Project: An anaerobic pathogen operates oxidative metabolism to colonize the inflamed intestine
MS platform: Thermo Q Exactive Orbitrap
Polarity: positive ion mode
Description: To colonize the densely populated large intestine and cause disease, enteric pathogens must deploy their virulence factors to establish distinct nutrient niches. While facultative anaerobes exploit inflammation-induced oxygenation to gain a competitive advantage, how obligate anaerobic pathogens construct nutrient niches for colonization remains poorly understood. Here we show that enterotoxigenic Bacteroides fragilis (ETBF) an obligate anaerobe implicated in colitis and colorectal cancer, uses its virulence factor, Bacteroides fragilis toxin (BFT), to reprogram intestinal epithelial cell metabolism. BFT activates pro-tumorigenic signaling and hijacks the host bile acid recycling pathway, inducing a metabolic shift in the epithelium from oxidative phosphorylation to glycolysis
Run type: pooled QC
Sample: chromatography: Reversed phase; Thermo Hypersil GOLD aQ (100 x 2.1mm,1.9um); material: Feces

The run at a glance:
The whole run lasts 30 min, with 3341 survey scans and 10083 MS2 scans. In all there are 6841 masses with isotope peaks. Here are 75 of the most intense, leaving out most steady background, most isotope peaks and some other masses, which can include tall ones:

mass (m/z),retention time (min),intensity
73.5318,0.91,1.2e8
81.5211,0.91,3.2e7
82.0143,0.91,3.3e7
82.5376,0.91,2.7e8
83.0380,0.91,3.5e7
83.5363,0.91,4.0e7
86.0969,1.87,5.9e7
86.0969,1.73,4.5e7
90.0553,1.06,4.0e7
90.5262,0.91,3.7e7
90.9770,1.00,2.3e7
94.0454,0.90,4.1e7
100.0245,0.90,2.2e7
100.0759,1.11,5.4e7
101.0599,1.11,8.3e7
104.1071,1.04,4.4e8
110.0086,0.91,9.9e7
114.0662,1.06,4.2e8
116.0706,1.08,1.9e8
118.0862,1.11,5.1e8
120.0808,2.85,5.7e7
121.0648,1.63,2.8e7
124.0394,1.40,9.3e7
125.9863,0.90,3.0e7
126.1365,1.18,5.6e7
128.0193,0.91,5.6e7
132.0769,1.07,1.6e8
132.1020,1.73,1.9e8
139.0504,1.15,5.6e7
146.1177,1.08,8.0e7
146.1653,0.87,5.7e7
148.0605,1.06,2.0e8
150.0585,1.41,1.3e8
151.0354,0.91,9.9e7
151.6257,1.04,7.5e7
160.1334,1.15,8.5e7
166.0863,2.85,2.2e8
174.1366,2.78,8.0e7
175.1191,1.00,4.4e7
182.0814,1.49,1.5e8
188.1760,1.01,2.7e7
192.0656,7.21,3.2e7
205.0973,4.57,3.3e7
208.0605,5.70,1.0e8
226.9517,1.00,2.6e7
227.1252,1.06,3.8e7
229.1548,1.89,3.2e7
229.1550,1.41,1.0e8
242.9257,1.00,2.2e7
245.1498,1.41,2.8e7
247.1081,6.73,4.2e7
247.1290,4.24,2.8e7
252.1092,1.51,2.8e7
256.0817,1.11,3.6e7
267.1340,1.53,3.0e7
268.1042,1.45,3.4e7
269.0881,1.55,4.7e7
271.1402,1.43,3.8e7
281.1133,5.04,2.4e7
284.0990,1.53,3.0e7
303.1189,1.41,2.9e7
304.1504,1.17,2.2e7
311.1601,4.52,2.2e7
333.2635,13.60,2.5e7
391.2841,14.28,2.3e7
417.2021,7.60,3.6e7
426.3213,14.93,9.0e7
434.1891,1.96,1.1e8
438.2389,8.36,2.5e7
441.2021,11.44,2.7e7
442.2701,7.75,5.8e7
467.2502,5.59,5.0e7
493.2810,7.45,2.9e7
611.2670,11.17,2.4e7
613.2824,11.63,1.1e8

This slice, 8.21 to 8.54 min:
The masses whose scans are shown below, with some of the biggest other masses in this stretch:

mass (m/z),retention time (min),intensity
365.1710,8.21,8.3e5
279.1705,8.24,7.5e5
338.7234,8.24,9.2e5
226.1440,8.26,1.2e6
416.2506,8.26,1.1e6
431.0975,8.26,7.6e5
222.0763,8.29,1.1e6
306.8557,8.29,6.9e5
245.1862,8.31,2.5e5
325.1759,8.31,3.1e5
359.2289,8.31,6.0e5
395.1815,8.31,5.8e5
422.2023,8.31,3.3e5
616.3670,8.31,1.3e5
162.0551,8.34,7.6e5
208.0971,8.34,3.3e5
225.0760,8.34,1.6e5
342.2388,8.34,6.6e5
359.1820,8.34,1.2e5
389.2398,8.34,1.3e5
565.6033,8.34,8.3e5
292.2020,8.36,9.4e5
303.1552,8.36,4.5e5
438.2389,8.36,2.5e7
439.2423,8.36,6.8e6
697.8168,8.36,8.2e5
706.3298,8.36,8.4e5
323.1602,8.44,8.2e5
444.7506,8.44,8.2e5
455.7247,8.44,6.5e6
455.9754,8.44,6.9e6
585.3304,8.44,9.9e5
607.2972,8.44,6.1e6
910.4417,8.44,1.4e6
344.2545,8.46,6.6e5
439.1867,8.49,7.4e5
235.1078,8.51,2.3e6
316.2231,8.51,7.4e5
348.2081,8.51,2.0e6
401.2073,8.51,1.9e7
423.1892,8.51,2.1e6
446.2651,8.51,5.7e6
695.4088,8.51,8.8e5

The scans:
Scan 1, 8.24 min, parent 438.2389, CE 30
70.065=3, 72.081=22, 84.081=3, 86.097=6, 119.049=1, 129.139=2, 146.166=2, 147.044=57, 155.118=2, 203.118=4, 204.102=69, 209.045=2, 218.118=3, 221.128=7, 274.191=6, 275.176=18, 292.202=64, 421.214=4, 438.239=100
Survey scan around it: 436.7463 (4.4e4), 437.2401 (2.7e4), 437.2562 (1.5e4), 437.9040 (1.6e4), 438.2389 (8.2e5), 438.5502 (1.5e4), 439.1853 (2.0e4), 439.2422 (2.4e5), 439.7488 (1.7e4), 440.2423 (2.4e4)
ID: [M+H]+ of C25H31N3O4. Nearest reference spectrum Dicoumaroyl Spermidine, c1cc(O)ccc1C=CC(=O)NCCCNCCCCNC(=O)C=Cc1ccc(O)cc1; the fit is partial, so an isomer is as likely.
Annotated peaks:
- 72.081 = C4H10N+
- 119.049 = C8H7O+
- 129.139 = C7H17N2+
- 146.166 = C7H20N3+
- 147.044 = C9H7O2+
- 203.118 = C12H15N2O+
- 204.102 = C12H14NO2+
- 221.128 = C12H17N2O2+
- 274.191 = C16H24N3O+
- 275.176 = C16H23N2O2+
- 292.202 = C16H26N3O2+
- 438.239 = C25H32N3O4+ precursor

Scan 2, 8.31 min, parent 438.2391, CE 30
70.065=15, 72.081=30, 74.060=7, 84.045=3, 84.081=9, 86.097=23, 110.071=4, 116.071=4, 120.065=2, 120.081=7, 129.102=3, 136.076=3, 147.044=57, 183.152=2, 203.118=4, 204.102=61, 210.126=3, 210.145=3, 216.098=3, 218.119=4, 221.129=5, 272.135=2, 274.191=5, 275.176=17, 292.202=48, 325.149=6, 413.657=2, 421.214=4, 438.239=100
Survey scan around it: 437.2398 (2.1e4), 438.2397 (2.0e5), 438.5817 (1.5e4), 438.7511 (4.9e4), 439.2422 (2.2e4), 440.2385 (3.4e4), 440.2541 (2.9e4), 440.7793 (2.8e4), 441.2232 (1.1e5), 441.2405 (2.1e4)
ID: [M+H]+ of C25H31N3O4; best candidate, uncertain: Dicoumaroyl Spermidine, O=C(C=Cc1ccc(O)cc1)NCCCCNCCCNC(=O)C=Cc1ccc(O)cc1.
Possible structures for C25H31N3O4 [M+H]+ (probability):
- Dicoumaroyl Spermidine, O=C(C=Cc1ccc(O)cc1)NCCCCNCCCNC(=O)C=Cc1ccc(O)cc1 51%
- O=C1CC(c2ccc(O)cc2)NCCCN(C(=O)C=Cc2ccc(O)cc2)CCCCN1 9%
- O=C1CC(c2ccc(O)cc2)NCCCCN(C(=O)C=Cc2ccc(O)cc2)CCCN1 (in silico) 3%
- something else 37%
Annotated peaks:
- 70.065 = C4H8N+
- 72.081 = C4H10N+
- 74.060 = C3H8NO+
- 84.081 = C5H10N+
- 86.097 = C5H12N+
- 110.071 = C5H8N3+
- 116.071 = C5H10NO2+
- 120.081 = C8H10N+
- 129.102 = C6H13N2O+
- 136.076 = C8H10NO+
- 147.044 = C9H7O2+
- 203.118 = C12H15N2O+
- 204.102 = C12H14NO2+
- 210.145 = C7H20N3O4+
- 216.098 = C8H14N3O4+
- 218.119 = C13H16NO2+
- 221.129 = C12H17N2O2+
- 275.176 = C16H23N2O2+
- 292.202 = C16H26N3O2+
- 438.239 = C25H32N3O4+ precursor

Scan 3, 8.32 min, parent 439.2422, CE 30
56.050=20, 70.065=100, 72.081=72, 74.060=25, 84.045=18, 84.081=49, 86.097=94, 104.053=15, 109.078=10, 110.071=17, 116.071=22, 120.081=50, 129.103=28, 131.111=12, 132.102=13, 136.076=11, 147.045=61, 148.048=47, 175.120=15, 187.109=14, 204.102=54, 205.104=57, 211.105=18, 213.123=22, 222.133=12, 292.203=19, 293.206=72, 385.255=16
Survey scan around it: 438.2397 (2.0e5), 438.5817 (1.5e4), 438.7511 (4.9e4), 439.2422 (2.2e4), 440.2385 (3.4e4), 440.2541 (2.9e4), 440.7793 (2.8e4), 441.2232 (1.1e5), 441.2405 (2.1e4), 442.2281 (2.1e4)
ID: Tentatively Dicoumaroyl Spermidine, O=C(C=Cc1ccc(O)cc1)NCCCCNCCCNC(=O)C=Cc1ccc(O)cc1 or a related isomer (C25H31N3O4, [M+H]+). The selected precursor is its M+1 isotope peak. The spectrum may be mixed.

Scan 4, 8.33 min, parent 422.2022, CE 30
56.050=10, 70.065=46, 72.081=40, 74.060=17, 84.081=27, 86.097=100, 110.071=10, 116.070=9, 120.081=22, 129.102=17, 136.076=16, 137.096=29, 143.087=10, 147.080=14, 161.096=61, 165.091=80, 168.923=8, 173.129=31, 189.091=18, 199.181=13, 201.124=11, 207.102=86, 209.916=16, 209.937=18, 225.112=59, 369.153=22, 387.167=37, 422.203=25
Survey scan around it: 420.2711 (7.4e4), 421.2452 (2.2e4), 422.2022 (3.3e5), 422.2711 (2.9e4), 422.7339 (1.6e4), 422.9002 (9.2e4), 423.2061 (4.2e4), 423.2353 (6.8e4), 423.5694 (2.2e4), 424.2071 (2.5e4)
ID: Ion formula C18H32NO10+; adduct and structure open.
Annotated peaks:
- 137.096 = C9H13O+
- 143.087 = C11H11+
- 161.096 = C11H13O+
- 165.091 = C10H13O2+
- 189.091 = C12H13O2+
- 207.102 = C12H15O3+
- 225.112 = C12H17O4+
- 422.203 = C18H32NO10+ precursor

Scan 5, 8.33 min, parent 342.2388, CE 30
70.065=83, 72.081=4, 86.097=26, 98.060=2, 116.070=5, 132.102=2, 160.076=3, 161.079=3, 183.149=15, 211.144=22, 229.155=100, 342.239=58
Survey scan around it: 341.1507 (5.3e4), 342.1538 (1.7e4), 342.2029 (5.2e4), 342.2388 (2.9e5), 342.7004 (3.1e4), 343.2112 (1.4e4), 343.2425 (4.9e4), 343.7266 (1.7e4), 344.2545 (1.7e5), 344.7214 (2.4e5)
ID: Level 2: diprotin A | C17H31N3O4 | [M+H]+ | CCC(C)C(N)C(=O)N1CCCC1C(=O)NC(C(=O)O)C(C)CC No standard was run, so an isomer is possible.
Annotated peaks:
- 70.065 = C4H8N+
- 72.081 = C4H10N+
- 86.097 = C5H12N+
- 98.060 = C5H8NO+
- 116.070 = C5H10NO2+
- 132.102 = C6H14NO2+
- 183.149 = C10H19N2O+
- 211.144 = C11H19N2O2+
- 229.155 = C11H21N2O3+
- 342.239 = C17H32N3O4+ precursor

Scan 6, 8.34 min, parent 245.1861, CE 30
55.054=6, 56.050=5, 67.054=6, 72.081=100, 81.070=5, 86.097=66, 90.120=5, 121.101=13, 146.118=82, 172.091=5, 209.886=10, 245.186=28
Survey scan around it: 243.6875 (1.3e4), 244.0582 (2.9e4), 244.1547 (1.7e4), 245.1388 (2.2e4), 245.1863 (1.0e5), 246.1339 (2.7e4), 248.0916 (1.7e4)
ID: Ion C12H25N2O3+, likely [M+H]+ of C12H24N2O3; structure open.
Annotated peaks:
- 55.054 = C4H7+
- 56.050 = C3H6N+
- 67.054 = C5H7+
- 72.081 = C4H10N+
- 81.070 = C6H9+
- 86.097 = C5H12N+
- 121.101 = C9H13+
- 146.118 = C7H16NO2+ (loss of C5H9NO)
- 245.186 = C12H25N2O3+ precursor

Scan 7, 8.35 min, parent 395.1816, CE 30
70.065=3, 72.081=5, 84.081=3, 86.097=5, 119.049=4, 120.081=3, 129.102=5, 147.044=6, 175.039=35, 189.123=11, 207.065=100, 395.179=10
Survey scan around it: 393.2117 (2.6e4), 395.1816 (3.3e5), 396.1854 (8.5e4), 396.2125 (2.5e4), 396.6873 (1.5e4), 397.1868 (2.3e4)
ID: Ion C19H27N2O7+, likely [M+H]+ of C19H26N2O7; structure open. Likely class: Cinnamic acids and derivatives.
Possible structures for C19H26N2O7 [M+H]+ (probability):
- COc1cc(C=CC(=O)NCCCCC(NC(C)=O)C(=O)O)cc(OC)c1O (in silico) 20%
- something else 80%
Annotated peaks:
- 72.081 = C4H10N+
- 86.097 = C5H12N+
- 119.049 = C8H7O+
- 129.102 = C6H13N2O+
- 147.044 = C9H7O2+
- 175.039 = C10H7O3+
- 189.123 = C8H17N2O3+
- 207.065 = C11H11O4+
- 395.179 = C19H27N2O7+ precursor

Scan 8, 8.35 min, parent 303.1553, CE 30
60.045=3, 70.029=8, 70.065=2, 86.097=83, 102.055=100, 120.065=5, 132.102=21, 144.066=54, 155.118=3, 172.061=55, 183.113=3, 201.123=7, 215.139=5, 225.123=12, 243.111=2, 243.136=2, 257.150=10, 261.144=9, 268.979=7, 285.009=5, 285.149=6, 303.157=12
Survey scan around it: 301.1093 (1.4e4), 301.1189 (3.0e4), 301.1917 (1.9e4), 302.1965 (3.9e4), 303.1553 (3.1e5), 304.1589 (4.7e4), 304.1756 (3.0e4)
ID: Ion C13H23N2O6+, likely [M+H]+ of C13H22N2O6; structure open.
Annotated peaks:
- 70.029 = C3H4NO+
- 86.097 = C5H12N+
- 102.055 = C4H8NO2+
- 120.065 = C4H10NO3+
- 132.102 = C6H14NO2+
- 144.066 = C6H10NO3+
- 172.061 = C7H10NO4+
- 201.123 = C9H17N2O3+
- 215.139 = C10H19N2O3+ (loss of C3H4O3)
- 225.123 = C11H17N2O3+ (loss of C2H6O3)
- 257.150 = C12H21N2O4+ (loss of CH2O2)
- 261.144 = C11H21N2O5+ (loss of C2H2O)
- 303.157 = C13H23N2O6+ precursor

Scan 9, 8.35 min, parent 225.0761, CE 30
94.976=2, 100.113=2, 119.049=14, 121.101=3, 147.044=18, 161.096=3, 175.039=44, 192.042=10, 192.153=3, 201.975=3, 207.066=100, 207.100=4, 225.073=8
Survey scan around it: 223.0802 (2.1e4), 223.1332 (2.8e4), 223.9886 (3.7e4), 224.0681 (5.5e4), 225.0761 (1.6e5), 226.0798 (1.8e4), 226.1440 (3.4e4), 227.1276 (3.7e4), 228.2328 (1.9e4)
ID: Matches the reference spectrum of Sinapic acid. Formula C11H12O5, ion [M+H]+, structure COc1cc(C=CC(=O)O)cc(OC)c1O. Stereochemistry is not determined.
Annotated peaks:
- 119.049 = C8H7O+
- 147.044 = C9H7O2+ coumaroyl acylium
- 175.039 = C10H7O3+
- 207.066 = C11H11O4+ (loss of H2O)

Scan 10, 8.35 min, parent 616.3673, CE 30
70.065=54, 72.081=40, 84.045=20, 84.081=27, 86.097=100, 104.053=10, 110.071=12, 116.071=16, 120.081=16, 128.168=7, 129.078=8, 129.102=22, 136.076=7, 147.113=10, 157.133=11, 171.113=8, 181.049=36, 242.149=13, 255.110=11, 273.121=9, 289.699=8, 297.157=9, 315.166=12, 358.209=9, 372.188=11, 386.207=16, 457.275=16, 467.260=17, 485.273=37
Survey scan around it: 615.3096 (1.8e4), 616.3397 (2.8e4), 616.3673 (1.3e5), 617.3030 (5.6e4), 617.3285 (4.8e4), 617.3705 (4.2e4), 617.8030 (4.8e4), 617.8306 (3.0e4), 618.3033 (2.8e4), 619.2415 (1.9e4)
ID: By mass alone: 171.113 C8H15N2O2+, 157.133 C8H17N2O+, 147.113 C6H15N2O2+, 136.076 C8H10NO+, 129.102 C6H13N2O+, 120.081 C8H10N+, 116.071 C5H10NO2+, 110.071 C5H8N3+, 86.097 C5H12N+, 84.081 C5H10N+, 84.045 C4H6NO+, 72.081 C4H10N+, 70.065 C4H8N+.

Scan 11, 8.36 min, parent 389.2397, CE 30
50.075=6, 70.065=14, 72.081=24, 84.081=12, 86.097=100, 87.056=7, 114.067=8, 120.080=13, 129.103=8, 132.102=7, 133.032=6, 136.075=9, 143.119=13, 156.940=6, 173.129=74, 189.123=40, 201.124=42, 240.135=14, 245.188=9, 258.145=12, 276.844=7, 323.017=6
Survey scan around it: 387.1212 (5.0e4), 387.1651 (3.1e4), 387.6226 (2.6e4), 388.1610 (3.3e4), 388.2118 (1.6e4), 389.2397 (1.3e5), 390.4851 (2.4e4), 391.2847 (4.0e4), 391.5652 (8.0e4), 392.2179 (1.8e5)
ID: Ion C17H33N4O6+, likely [M+H]+ of C17H32N4O6; structure open.
Annotated peaks:
- 70.065 = C4H8N+
- 72.081 = C4H10N+
- 84.081 = C5H10N+
- 86.097 = C5H12N+
- 87.056 = C3H7N2O+
- 114.067 = C4H8N3O+
- 120.080 = C8H10N+
- 129.103 = C6H13N2O+
- 132.102 = C6H14NO2+
- 136.075 = C8H10NO+
- 143.119 = C7H15N2O+
- 173.129 = C8H17N2O2+
- 189.123 = C8H17N2O3+
- 201.124 = C9H17N2O3+
- 240.135 = C11H18N3O3+
- 258.145 = C11H20N3O4+

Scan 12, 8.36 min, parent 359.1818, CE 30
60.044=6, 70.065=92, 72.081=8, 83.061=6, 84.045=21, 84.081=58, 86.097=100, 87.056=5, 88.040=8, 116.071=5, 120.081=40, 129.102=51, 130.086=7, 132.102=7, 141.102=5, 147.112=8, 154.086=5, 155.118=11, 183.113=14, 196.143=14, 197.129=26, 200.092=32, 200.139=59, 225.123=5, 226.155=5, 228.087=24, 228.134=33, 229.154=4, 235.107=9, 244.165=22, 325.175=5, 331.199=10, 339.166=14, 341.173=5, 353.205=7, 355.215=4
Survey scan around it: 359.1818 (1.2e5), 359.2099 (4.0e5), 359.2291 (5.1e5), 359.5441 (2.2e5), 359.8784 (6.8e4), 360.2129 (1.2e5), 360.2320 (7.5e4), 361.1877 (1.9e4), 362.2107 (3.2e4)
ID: By mass alone: 155.118 C8H15N2O+, 154.086 C8H12NO2+, 147.112 C6H15N2O2+, 141.102 C7H13N2O+, 132.102 C6H14NO2+, 130.086 C6H12NO2+, 129.102 C6H13N2O+, 120.081 C8H10N+, 88.040 C3H6NO2+, 86.097 C5H12N+, 84.081 C5H10N+, 84.045 C4H6NO+, 72.081 C4H10N+, 70.065 C4H8N+, 60.044 C2H6NO+. The spectrum may be mixed.

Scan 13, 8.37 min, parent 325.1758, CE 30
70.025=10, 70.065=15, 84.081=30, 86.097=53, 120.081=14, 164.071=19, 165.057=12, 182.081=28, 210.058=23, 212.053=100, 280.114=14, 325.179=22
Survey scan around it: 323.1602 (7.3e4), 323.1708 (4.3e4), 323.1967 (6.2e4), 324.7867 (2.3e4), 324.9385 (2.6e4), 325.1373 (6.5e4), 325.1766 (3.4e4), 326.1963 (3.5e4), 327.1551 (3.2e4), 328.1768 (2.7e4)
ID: Tentative composition C16H25N2O5+. The call may need more than this one scan. The spectrum may be mixed.
Annotated peaks:
- 70.065 = C4H8N+
- 84.081 = C5H10N+
- 86.097 = C5H12N+
- 120.081 = C8H10N+
- 164.071 = C9H10NO2+
- 165.057 = C12H7N+•
- 182.081 = C9H12NO3+
- 325.179 = C16H25N2O5+ precursor

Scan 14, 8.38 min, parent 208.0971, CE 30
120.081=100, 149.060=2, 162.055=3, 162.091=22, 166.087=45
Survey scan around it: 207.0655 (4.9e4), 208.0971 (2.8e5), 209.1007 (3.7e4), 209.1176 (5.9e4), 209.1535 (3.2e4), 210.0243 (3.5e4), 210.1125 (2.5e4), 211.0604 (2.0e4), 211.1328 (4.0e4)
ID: [M+H]+ of N-acetylphenylalanine (C11H13NO3); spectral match. CC(=O)NC(Cc1ccccc1)C(=O)O.
Annotated peaks:
- 120.081 = C8H10N+ phenylalanine immonium
- 149.060 = C9H9O2+ (piece *C(Cc1ccccc1)C(=O)O)
- 162.091 = C10H12NO+ (loss of CH2O2)
- 166.087 = C9H12NO2+ (loss of C2H2O)

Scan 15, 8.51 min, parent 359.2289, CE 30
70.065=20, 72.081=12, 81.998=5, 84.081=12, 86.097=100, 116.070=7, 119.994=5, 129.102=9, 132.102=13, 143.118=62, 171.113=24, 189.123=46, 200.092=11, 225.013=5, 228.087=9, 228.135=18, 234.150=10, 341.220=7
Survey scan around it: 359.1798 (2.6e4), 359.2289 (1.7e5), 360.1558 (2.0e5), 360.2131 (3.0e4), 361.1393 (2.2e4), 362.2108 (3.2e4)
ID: Ion C16H31N4O5+, likely [M+H]+ of C16H30N4O5; structure open. Likely class: Polypeptides.
Annotated peaks:
- 70.065 = C4H8N+
- 72.081 = C4H10N+
- 84.081 = C5H10N+
- 86.097 = C5H12N+
- 116.070 = C5H10NO2+
- 129.102 = C6H13N2O+
- 132.102 = C6H14NO2+
- 143.118 = C7H15N2O+
- 171.113 = C8H15N2O2+
- 189.123 = C8H17N2O3+
- 200.092 = C9H14NO4+
- 228.087 = C10H14NO5+
- 228.135 = C10H18N3O3+
- 234.150 = C14H20NO2+
- 341.220 = C16H29N4O4+ (loss of H2O)

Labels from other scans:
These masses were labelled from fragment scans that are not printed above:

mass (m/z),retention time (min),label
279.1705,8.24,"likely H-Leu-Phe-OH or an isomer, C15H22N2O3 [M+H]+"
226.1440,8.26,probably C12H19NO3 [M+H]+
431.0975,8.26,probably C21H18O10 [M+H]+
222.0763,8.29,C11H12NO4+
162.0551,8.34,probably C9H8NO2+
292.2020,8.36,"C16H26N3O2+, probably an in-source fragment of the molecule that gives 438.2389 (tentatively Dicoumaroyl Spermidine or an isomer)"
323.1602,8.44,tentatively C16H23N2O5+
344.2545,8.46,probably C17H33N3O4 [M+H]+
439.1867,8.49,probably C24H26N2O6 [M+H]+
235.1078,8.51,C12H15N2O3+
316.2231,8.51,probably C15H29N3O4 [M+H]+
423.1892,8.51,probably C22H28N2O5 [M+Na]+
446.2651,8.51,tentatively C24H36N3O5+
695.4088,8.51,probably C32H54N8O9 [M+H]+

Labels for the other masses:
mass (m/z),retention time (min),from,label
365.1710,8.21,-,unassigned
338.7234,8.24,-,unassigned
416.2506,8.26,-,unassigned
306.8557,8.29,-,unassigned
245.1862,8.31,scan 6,probably C12H24N2O3 [M+H]+
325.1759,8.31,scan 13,tentatively C16H25N2O5+ (the spectrum may be mixed)
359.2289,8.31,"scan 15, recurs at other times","probably C16H30N4O5 [M+H]+ (perhaps background, or a peak's tail)"
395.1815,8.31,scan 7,probably C19H26N2O7 [M+H]+
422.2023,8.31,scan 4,C18H32NO10+
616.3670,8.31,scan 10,unassigned
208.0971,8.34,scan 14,"putatively N-acetylphenylalanine, C11H13NO3 [M+H]+"
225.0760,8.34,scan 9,"putatively Sinapic acid, C11H12O5 [M+H]+"
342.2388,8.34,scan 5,"putatively diprotin A or an isomer, C17H31N3O4 [M+H]+"
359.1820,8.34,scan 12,unassigned
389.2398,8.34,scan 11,probably C17H32N4O6 [M+H]+
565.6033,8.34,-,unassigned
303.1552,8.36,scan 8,probably C13H22N2O6 [M+H]+
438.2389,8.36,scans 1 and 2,"tentatively Dicoumaroyl Spermidine or an isomer, C25H31N3O4 [M+H]+"
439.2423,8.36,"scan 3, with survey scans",probably an isotope peak of 438.2389
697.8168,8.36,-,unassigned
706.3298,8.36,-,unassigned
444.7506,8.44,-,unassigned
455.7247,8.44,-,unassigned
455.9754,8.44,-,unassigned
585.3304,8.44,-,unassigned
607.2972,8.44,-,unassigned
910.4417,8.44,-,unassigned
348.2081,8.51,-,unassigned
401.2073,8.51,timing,probably [M+H]+ of the molecule that gives 423.1892 (C22H28N2O5)

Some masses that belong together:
- At 8.36 min, 2 masses probably come from one molecule, tentatively Dicoumaroyl Spermidine or an isomer (C25H31N3O4): 438.2389 [M+H]+ and 292.2020 fragment.
- At 8.51 min, 2 masses probably come from one molecule, C22H28N2O5: 423.1892 [M+Na]+ and 401.2073 [M+H]+.